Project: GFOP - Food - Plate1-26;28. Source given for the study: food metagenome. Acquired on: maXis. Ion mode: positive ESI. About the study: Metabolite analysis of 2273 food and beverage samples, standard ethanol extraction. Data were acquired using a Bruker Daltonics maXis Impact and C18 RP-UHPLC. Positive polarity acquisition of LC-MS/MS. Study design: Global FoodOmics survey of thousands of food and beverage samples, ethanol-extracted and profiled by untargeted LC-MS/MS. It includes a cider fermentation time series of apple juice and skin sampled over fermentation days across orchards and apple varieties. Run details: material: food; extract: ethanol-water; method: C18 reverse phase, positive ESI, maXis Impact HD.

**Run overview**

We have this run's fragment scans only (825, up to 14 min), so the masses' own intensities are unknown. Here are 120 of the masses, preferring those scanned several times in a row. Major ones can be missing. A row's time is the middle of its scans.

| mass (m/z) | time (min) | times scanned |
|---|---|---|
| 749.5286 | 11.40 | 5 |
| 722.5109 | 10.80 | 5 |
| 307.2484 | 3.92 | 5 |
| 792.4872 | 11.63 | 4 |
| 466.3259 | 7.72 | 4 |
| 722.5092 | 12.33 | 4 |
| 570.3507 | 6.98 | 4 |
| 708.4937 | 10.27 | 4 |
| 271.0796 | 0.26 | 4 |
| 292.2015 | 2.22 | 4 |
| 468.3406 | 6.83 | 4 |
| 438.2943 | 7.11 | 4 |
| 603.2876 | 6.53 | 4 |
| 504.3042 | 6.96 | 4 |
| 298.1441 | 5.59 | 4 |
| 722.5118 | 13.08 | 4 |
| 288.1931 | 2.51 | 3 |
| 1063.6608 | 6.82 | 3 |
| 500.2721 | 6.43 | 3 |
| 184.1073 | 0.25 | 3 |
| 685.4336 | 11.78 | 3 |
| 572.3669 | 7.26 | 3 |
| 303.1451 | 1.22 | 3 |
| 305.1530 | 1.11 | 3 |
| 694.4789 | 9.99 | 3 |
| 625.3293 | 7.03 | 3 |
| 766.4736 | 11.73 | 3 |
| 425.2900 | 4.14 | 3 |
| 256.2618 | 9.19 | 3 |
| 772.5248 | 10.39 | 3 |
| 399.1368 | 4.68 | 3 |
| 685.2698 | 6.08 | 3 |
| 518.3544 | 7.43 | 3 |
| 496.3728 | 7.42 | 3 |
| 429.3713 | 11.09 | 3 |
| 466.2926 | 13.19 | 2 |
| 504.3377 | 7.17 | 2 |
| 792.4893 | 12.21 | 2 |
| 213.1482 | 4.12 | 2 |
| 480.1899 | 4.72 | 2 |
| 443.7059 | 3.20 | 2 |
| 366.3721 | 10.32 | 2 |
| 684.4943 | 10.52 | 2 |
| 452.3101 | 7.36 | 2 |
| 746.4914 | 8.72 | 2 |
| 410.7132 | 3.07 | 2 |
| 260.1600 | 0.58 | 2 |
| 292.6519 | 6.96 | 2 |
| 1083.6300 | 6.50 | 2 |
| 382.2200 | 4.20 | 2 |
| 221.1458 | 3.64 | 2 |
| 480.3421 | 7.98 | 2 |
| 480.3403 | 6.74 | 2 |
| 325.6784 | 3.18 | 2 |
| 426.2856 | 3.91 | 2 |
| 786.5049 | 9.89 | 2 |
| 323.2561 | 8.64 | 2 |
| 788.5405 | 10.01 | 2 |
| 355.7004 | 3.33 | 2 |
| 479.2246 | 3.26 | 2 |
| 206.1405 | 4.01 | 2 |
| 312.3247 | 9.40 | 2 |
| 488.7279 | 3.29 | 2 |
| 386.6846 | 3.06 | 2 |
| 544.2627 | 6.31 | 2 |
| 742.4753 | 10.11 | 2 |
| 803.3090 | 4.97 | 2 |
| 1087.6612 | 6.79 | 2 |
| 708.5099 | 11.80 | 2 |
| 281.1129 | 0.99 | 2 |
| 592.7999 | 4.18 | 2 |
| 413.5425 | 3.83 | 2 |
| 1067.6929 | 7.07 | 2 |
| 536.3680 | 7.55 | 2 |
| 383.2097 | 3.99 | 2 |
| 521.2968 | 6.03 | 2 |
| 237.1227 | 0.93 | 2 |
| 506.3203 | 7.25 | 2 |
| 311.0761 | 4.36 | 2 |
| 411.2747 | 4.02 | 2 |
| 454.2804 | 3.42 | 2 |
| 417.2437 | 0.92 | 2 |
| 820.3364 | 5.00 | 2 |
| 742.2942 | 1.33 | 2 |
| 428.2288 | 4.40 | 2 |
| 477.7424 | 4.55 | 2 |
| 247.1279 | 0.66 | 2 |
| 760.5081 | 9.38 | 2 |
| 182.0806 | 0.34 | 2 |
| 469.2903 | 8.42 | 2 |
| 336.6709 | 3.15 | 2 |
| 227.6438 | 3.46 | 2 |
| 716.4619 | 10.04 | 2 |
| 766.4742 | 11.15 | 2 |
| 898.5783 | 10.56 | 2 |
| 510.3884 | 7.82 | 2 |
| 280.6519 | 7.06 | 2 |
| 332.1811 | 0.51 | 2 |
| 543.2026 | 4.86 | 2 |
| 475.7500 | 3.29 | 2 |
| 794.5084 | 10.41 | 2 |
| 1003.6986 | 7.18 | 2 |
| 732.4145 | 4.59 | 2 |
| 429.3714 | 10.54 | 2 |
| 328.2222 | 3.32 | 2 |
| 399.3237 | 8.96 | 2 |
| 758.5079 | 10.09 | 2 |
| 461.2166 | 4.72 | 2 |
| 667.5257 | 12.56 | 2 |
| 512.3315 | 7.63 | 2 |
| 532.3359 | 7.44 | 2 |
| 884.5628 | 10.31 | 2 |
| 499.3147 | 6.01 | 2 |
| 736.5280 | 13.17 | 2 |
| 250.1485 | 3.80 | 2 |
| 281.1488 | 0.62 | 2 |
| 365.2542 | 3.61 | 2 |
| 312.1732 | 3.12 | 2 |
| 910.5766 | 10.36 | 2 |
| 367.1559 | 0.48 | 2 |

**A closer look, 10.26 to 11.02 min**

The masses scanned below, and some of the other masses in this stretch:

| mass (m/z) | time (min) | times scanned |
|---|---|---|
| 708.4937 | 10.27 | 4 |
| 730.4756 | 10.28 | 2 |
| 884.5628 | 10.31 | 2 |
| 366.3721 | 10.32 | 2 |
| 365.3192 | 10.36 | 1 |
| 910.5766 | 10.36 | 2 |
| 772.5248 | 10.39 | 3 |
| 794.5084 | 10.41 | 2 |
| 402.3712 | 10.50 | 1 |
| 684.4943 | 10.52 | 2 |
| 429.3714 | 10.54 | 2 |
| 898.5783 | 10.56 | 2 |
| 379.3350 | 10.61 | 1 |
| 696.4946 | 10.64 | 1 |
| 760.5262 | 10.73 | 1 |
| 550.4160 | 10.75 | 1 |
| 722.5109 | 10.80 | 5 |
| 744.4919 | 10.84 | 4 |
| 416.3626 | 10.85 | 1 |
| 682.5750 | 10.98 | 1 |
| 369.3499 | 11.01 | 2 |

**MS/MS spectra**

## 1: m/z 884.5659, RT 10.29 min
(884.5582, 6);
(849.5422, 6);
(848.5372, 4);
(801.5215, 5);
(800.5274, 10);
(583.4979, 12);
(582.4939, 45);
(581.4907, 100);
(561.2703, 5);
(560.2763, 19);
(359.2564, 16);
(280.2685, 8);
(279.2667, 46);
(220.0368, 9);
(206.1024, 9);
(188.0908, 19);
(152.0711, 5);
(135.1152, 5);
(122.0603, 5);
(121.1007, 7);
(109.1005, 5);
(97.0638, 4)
Ion C47H83NO12P+, likely [M+H]+ of C47H82NO12P; structure open.
Peaks: 97.0638 = C6H9O+ | 109.1005 = C8H13+ | 121.1007 = C9H13+ | 122.0603 = C7H8NO+ | 135.1152 = C10H15+ | 188.0908 = C8H14NO4+ | 279.2667 = C19H35O+ | 359.2564 = C23H35O3+ | 560.2763 = C23H47NO12P+ | 801.5215 = C43H78O11P+ (loss of C4H5NO) | 848.5372 = C47H79NO10P+ (loss of 2 H2O) | 884.5582 = C47H83NO12P+ precursor
Possible structures for C47H82NO12P [M+H]+ (probability): 0.17 CCC=CCC=CCC=CCC=CCC=CCCCC(=O)OC(COC=CCCCCCCCCCCCCCC)COP(=O)(O)OCCNCC1(O)OCC(O)C(O)C1O (in silico) | 0.83 none of these

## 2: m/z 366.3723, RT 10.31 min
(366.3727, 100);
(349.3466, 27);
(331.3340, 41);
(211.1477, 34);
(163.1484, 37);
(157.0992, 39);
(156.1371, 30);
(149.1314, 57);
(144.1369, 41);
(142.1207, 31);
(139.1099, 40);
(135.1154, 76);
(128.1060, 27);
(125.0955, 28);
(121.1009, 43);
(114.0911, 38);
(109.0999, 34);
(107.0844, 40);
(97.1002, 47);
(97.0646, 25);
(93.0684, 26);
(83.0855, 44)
A weak lead: FA 24:1 amide, C24H47NO, [M+H]+.
Peaks: 83.0855 = C6H11+ | 93.0684 = C7H9+ | 97.0646 = C6H9O+ | 97.1002 = C7H13+ | 107.0844 = C8H11+ | 109.0999 = C8H13+ | 114.0911 = C6H12NO+ | 121.1009 = C9H13+ | 125.0955 = C8H13O+ | 128.1060 = C7H14NO+ | 135.1154 = C10H15+ | 139.1099 = C9H15O+ | 142.1207 = C8H16NO+ | 144.1369 = C8H18NO+ | 149.1314 = C11H17+ | 156.1371 = C9H18NO+ | 331.3340 = C24H43+ (loss of H2O + NH3) | 349.3466 = C24H45O+ (loss of NH3) | 366.3727 = C24H48NO+ precursor

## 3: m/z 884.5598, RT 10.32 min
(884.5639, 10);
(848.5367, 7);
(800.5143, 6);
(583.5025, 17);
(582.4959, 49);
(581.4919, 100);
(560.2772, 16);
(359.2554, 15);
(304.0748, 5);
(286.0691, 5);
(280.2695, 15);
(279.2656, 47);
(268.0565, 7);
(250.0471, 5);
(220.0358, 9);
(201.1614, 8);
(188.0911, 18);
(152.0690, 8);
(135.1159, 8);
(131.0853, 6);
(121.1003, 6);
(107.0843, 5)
Ion C47H83NO12P+, likely [M+H]+ of C47H82NO12P; structure open.
Peaks: 107.0843 = C8H11+ | 121.1003 = C9H13+ | 131.0853 = C10H11+ | 135.1159 = C10H15+ | 152.0690 = C8H10NO2+ | 188.0911 = C8H14NO4+ | 201.1614 = C15H21+ | 279.2656 = C19H35O+ | 286.0691 = C15H12NO5+ | 359.2554 = C23H35O3+ | 560.2772 = C23H47NO12P+ | 581.4919 = C39H65O3+ | 583.5025 = C39H67O3+ | 800.5143 = C46H75NO8P+ | 848.5367 = C47H79NO10P+ (loss of 2 H2O) | 884.5639 = C47H83NO12P+ precursor
Possible structures for C47H82NO12P [M+H]+ (probability): 0.17 CCC=CCC=CCC=CCC=CCC=CCCCC(=O)OC(COC=CCCCCCCCCCCCCCC)COP(=O)(O)OCCNCC1(O)OCC(O)C(O)C1O (in silico) | 0.83 none of these

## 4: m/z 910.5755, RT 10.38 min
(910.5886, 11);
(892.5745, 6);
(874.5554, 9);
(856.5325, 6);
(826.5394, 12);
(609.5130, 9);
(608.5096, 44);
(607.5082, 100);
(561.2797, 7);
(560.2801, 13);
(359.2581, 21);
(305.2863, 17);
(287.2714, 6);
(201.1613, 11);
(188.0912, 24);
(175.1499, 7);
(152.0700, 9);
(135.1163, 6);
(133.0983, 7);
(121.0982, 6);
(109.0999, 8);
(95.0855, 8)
Low-mass fragments fit 135.1163 C10H15+, 95.0855 C7H11+. Formula: undetermined. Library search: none.

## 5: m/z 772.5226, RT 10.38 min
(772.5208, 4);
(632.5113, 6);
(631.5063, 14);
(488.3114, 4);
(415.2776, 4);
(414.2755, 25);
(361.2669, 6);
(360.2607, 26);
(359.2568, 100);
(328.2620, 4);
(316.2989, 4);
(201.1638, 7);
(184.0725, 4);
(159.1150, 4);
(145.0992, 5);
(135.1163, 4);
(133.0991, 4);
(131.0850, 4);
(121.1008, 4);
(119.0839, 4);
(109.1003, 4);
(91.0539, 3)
Likely the lipid PE O-40:9 (C45H74NO7P, [M+H]+).
Peaks: 119.0839 = C9H11+ | 133.0991 = C10H13+ | 145.0992 = C11H13+ | 159.1150 = C12H15+ | 201.1638 = C15H21+ | 316.2989 = C22H38N+ | 328.2620 = C22H34NO+ | 359.2568 = C23H35O3+ | 488.3114 = C25H47NO6P+ | 631.5063 = C43H67O3+ | 772.5208 = C45H75NO7P+ precursor

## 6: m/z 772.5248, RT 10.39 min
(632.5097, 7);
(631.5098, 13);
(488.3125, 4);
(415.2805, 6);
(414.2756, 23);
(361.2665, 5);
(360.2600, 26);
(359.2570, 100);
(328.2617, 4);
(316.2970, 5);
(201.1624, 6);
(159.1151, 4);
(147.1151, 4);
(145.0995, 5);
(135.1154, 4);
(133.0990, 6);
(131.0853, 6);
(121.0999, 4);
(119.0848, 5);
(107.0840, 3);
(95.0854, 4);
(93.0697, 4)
Likely the lipid PE O-40:9 (C45H74NO7P, [M+H]+).
Peaks: 95.0854 = C7H11+ | 119.0848 = C9H11+ | 131.0853 = C10H11+ | 133.0990 = C10H13+ | 135.1154 = C10H15+ | 145.0995 = C11H13+ | 147.1151 = C11H15+ | 159.1151 = C12H15+ | 201.1624 = C15H21+ | 316.2970 = C22H38N+ | 328.2617 = C22H34NO+ | 359.2570 = C23H35O3+ | 632.5097 = C39H71NO3P+

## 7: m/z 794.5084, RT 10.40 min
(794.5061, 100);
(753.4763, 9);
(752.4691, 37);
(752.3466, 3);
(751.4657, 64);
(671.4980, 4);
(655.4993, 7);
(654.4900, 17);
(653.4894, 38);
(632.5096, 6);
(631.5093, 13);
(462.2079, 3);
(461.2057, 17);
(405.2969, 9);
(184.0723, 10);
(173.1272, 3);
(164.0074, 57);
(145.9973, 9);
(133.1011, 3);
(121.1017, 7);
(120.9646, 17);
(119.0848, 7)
Comes out with scan 5, and together they fit one molecule, C45H74NO7P, as [M+H]+ there and [M+Na]+ here. That would make the ion C45H74NNaO7P+.
Peaks: 119.0848 = C9H11+ | 133.1011 = C10H13+ | 145.9973 = C2H6NNaO3P+ | 164.0074 = C2H8NNaO4P+ | 751.4657 = C43H69NaO7P+ (loss of C2H5N) | 794.5061 = C45H74NNaO7P+ precursor

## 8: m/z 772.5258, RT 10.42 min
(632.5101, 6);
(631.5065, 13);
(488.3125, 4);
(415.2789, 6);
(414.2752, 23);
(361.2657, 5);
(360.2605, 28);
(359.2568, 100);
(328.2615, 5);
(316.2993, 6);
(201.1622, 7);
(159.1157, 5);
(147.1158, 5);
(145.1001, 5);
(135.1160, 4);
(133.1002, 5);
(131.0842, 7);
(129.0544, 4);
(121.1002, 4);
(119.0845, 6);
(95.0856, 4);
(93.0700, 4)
Likely the lipid PE O-40:9 (C45H74NO7P, [M+H]+).
Peaks: 93.0700 = C7H9+ | 95.0856 = C7H11+ | 119.0845 = C9H11+ | 121.1002 = C9H13+ | 131.0842 = C10H11+ | 133.1002 = C10H13+ | 135.1160 = C10H15+ | 145.1001 = C11H13+ | 147.1158 = C11H15+ | 159.1157 = C12H15+ | 201.1622 = C15H21+ | 316.2993 = C22H38N+ | 328.2615 = C22H34NO+ | 359.2568 = C23H35O3+ | 631.5065 = C43H67O3+ | 632.5101 = C39H71NO3P+

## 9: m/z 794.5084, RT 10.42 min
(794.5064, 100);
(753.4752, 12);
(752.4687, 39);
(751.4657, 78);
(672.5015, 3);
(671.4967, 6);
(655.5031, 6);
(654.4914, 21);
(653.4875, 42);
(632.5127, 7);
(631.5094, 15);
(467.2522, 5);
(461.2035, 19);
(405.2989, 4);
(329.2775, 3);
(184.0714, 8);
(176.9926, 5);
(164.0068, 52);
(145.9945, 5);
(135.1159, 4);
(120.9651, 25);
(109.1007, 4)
Elutes with scan 5, and together they fit one molecule, C45H74NO7P, as [M+H]+ there and [M+Na]+ here. That would make the ion C45H74NNaO7P+.
Peaks: 109.1007 = C8H13+ | 135.1159 = C10H15+ | 164.0068 = C2H8NNaO4P+ | 329.2775 = C21H38NaO+ | 751.4657 = C43H69NaO7P+ (loss of C2H5N) | 794.5064 = C45H74NNaO7P+ precursor

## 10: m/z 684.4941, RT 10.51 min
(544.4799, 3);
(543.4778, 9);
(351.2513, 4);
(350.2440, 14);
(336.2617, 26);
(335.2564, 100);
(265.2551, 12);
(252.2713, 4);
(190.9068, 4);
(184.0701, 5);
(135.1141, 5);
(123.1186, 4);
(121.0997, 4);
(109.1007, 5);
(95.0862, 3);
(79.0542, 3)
Ion C38H71NO7P+, likely [M+H]+ of C38H70NO7P; structure open. Class: Glycerophospholipids.
Peaks: 109.1007 = C8H13+ | 121.0997 = C9H13+ | 135.1141 = C10H15+ | 184.0701 = C5H15NO4P+ | 335.2564 = C21H35O3+ | 351.2513 = C21H35O4+

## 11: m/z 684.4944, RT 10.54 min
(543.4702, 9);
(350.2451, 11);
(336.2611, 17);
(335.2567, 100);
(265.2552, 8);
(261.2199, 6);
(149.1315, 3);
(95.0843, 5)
Ion C38H71NO7P+, likely [M+H]+ of C38H70NO7P; structure open. Class: Glycerophospholipids.
Peaks: 95.0843 = C7H11+ | 261.2199 = C18H29O+ | 335.2567 = C21H35O3+ | 543.4702 = C36H63O3+

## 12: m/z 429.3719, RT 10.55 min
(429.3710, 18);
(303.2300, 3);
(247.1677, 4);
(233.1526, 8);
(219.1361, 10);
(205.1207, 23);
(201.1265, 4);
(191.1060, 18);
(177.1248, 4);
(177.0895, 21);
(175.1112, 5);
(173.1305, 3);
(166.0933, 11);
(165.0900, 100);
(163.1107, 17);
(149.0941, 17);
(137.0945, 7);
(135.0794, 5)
Ion C29H49O2+, likely [M+H]+ of C29H48O2; structure open. Class: Prenol lipids.
Peaks: 135.0794 = C9H11O+ | 137.0945 = C9H13O+ | 149.0941 = C10H13O+ | 163.1107 = C11H15O+ | 165.0900 = C10H13O2+ | 175.1112 = C12H15O+ | 177.0895 = C11H13O2+ | 191.1060 = C12H15O2+ | 201.1265 = C14H17O+ | 205.1207 = C13H17O2+ | 219.1361 = C14H19O2+ | 233.1526 = C15H21O2+ | 429.3710 = C29H49O2+ precursor

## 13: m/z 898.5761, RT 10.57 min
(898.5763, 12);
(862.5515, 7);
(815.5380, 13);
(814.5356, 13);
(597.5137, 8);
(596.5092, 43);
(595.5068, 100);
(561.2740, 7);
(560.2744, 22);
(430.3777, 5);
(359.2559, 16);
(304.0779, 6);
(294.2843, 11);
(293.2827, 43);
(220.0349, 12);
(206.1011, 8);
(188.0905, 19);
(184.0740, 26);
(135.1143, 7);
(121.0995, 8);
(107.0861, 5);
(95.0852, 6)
Low-mass fragments fit 107.0861 C8H11+, 95.0852 C7H11+. Formula: undetermined. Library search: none.

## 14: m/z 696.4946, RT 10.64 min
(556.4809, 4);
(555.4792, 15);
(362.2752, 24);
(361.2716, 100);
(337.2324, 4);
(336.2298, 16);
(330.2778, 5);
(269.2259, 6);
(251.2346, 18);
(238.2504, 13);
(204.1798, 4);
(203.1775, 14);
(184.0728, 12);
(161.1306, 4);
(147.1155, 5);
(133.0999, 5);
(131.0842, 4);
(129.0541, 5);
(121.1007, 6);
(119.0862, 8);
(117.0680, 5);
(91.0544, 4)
Composition C39H71NO7P+; not identified further. Class: Glycerophospholipids.
Peaks: 91.0544 = C7H7+ | 117.0680 = C9H9+ | 121.1007 = C9H13+ | 129.0541 = C6H9O3+ | 133.0999 = C10H13+ | 147.1155 = C11H15+ | 203.1775 = C15H23+ | 238.2504 = C16H32N+ | 251.2346 = C17H31O+ | 269.2259 = C20H29+ | 330.2778 = C22H36NO+ | 361.2716 = C23H37O3+

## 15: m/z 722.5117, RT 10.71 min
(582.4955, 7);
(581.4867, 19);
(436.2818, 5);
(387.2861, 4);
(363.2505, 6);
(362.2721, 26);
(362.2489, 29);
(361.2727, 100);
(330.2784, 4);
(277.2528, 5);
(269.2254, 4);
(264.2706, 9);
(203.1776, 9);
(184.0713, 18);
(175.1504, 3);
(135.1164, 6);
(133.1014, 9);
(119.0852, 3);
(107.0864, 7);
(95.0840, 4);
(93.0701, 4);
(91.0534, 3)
Composition C41H73NO7P+; not identified further. Class: Glycerophospholipids.
Peaks: 133.1014 = C10H13+ | 135.1164 = C10H15+ | 184.0713 = C5H15NO4P+ | 203.1776 = C15H23+ | 269.2254 = C20H29+ | 387.2861 = C25H39O3+ | 436.2818 = C21H43NO6P+ | 581.4867 = C39H65O3+ | 582.4955 = C35H69NO3P+

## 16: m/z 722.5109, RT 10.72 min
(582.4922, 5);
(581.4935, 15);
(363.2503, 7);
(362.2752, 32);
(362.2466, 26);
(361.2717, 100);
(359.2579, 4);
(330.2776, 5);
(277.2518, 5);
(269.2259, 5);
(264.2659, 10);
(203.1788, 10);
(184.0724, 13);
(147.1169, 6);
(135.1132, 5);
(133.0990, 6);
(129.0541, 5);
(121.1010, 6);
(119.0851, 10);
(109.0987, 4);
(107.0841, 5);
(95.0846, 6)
Composition C41H73NO7P+; not identified further. Class: Glycerophospholipids.
Peaks: 95.0846 = C7H11+ | 107.0841 = C8H11+ | 109.0987 = C8H13+ | 119.0851 = C9H11+ | 121.1010 = C9H13+ | 129.0541 = C6H9O3+ | 133.0990 = C10H13+ | 147.1169 = C11H15+ | 203.1788 = C15H23+ | 264.2659 = C18H34N+ | 269.2259 = C20H29+ | 277.2518 = C19H33O+ | 330.2776 = C22H36NO+ | 361.2717 = C23H37O3+ | 362.2466 = C25H32NO+ | 582.4922 = C35H69NO3P+

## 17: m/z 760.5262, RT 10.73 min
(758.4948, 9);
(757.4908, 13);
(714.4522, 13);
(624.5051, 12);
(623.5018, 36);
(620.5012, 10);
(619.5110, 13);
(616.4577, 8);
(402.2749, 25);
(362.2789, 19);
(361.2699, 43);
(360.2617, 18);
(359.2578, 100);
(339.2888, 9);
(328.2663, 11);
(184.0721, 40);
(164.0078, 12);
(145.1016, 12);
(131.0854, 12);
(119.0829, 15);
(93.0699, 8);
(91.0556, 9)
Ion formula probably C42H76NNaO7P+. Another ion of the same compound would help confirm this.
Peaks: 93.0699 = C7H9+ | 131.0854 = C10H11+ | 623.5018 = C41H67O4+

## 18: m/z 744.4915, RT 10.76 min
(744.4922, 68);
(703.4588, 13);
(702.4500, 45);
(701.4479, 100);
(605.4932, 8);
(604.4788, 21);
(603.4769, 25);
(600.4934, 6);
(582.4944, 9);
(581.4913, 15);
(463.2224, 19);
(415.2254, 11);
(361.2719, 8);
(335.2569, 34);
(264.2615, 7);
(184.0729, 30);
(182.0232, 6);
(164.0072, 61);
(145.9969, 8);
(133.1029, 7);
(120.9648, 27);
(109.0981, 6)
Composition C41H72NNaO7P+; not identified further. Class: Glycerophospholipids. A better scan would help confirm this.
Peaks: 145.9969 = C2H6NNaO3P+ | 164.0072 = C2H8NNaO4P+ | 264.2615 = C16H35NNa+ | 335.2569 = C21H35O3+ | 361.2719 = C23H37O3+ | 463.2224 = C25H36O6P+ | 581.4913 = C39H65O3+ | 701.4479 = C39H67NaO7P+ (loss of C2H5N) | 744.4922 = C41H72NNaO7P+ precursor

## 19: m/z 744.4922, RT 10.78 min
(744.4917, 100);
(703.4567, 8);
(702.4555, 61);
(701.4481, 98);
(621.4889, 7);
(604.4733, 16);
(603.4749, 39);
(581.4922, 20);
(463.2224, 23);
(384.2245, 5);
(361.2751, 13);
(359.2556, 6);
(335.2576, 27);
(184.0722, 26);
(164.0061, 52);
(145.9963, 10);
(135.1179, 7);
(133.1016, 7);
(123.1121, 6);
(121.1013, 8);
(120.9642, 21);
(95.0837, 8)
Composition C41H72NNaO7P+; not identified further. Class: Glycerophospholipids.
Peaks: 121.1013 = C9H13+ | 145.9963 = C2H6NNaO3P+ | 164.0061 = C2H8NNaO4P+ | 463.2224 = C25H36O6P+ | 604.4733 = C35H68NNaO3P+ | 701.4481 = C39H67NaO7P+ (loss of C2H5N) | 744.4917 = C41H72NNaO7P+ precursor

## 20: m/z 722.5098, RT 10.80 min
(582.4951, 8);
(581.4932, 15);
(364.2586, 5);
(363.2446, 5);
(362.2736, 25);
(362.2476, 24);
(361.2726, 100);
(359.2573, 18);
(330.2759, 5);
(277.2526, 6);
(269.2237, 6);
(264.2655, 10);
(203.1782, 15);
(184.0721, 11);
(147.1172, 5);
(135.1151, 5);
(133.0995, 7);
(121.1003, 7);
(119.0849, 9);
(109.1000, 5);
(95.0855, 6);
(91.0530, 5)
Composition C41H73NO7P+; not identified further. Class: Glycerophospholipids.
Peaks: 91.0530 = C7H7+ | 95.0855 = C7H11+ | 109.1000 = C8H13+ | 119.0849 = C9H11+ | 121.1003 = C9H13+ | 133.0995 = C10H13+ | 135.1151 = C10H15+ | 184.0721 = C5H15NO4P+ | 203.1782 = C15H23+ | 264.2655 = C18H34N+ | 269.2237 = C20H29+ | 277.2526 = C19H33O+ | 330.2759 = C22H36NO+ | 361.2726 = C23H37O3+ | 582.4951 = C35H69NO3P+

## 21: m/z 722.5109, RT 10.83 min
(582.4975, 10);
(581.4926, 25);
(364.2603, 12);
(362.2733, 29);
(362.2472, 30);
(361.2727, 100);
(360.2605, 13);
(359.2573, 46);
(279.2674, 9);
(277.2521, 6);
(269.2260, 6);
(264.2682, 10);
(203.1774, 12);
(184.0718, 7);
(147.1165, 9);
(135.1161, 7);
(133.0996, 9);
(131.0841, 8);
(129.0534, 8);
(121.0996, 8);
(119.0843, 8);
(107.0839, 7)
Composition C41H73NO7P+; not identified further. Class: Glycerophospholipids.
Peaks: 107.0839 = C8H11+ | 119.0843 = C9H11+ | 121.0996 = C9H13+ | 129.0534 = C6H9O3+ | 131.0841 = C10H11+ | 133.0996 = C10H13+ | 135.1161 = C10H15+ | 147.1165 = C11H15+ | 184.0718 = C5H15NO4P+ | 203.1774 = C15H23+ | 264.2682 = C18H34N+ | 269.2260 = C20H29+ | 277.2521 = C19H33O+ | 279.2674 = C19H35O+ | 361.2727 = C23H37O3+ | 581.4926 = C39H65O3+

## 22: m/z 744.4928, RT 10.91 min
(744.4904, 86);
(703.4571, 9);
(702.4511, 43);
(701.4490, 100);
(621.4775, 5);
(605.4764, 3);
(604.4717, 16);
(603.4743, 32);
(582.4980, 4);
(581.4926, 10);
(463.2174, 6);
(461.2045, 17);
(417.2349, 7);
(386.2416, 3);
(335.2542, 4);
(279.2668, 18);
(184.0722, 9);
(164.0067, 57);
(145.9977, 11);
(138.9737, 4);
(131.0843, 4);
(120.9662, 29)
Composition C41H72NNaO7P+; not identified further. Class: Glycerophospholipids.
Peaks: 120.9662 = C2H2O4P+ | 164.0067 = C2H8NNaO4P+ | 279.2668 = C19H35O+ | 461.2045 = C23H35NaO6P+ | 701.4490 = C39H67NaO7P+ (loss of C2H5N) | 744.4904 = C41H72NNaO7P+ precursor

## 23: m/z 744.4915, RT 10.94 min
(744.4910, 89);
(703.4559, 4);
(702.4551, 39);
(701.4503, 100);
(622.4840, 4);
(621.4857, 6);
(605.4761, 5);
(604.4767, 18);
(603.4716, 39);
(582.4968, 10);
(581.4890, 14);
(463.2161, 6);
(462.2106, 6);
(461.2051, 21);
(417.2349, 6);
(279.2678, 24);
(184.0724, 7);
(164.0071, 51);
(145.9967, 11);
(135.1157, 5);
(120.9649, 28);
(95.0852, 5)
Composition C41H72NNaO7P+; not identified further. Class: Glycerophospholipids.
Peaks: 95.0852 = C7H11+ | 135.1157 = C10H15+ | 145.9967 = C2H6NNaO3P+ | 164.0071 = C2H8NNaO4P+ | 279.2678 = C19H35O+ | 461.2051 = C23H35NaO6P+ | 701.4503 = C39H67NaO7P+ (loss of C2H5N) | 744.4910 = C41H72NNaO7P+ precursor

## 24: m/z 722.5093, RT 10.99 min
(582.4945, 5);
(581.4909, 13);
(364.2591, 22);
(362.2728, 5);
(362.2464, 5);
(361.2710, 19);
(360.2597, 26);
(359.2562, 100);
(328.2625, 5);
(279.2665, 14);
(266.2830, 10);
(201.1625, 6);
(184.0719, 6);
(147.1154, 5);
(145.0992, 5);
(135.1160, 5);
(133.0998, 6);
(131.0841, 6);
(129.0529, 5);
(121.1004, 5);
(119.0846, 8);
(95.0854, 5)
Composition C41H73NO7P+; not identified further. Class: Glycerophospholipids.
Peaks: 95.0854 = C7H11+ | 119.0846 = C9H11+ | 121.1004 = C9H13+ | 129.0529 = C6H9O3+ | 131.0841 = C10H11+ | 133.0998 = C10H13+ | 135.1160 = C10H15+ | 145.0992 = C11H13+ | 147.1154 = C11H15+ | 184.0719 = C5H15NO4P+ | 201.1625 = C15H21+ | 266.2830 = C18H36N+ | 279.2665 = C19H35O+ | 328.2625 = C22H34NO+ | 359.2562 = C23H35O3+ | 361.2710 = C23H37O3+ | 362.2464 = C25H32NO+ | 581.4909 = C39H65O3+

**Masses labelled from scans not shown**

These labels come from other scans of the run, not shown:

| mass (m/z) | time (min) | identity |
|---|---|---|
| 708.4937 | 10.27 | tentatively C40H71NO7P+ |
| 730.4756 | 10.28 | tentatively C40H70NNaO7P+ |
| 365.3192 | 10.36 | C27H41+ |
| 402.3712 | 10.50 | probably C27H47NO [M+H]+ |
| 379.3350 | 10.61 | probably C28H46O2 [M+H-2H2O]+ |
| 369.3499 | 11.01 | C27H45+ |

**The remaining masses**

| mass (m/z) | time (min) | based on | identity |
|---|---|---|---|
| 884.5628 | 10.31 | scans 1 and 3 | probably C47H82NO12P [M+H]+ |
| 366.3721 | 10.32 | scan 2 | tentatively FA 24:1 amide, C24H47NO [M+H]+, usually a lab contaminant |
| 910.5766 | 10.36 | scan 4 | unassigned |
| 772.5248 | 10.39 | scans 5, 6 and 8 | likely PE O-40:9, C45H74NO7P [M+H]+ |
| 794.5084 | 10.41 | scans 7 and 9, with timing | probably [M+Na]+ of the molecule that gives 772.5248 (likely PE O-40:9) |
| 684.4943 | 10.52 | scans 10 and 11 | probably C38H70NO7P [M+H]+ |
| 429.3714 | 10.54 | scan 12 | probably C29H48O2 [M+H]+ |
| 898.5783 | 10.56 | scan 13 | unassigned |
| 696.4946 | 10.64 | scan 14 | C39H71NO7P+ |
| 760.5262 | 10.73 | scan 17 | tentatively C42H76NNaO7P+ |
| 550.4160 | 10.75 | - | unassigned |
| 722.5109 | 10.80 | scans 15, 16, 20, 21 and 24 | C41H73NO7P+ |
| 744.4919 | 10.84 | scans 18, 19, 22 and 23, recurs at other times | probably C41H72NNaO7P+ (perhaps background, or a peak's tail) |
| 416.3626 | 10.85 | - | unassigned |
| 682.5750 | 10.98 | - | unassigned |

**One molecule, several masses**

- At 10.39 min, 2 masses probably come from one molecule, likely PE O-40:9 (C45H74NO7P): 772.5248 [M+H]+ and 794.5084 [M+Na]+.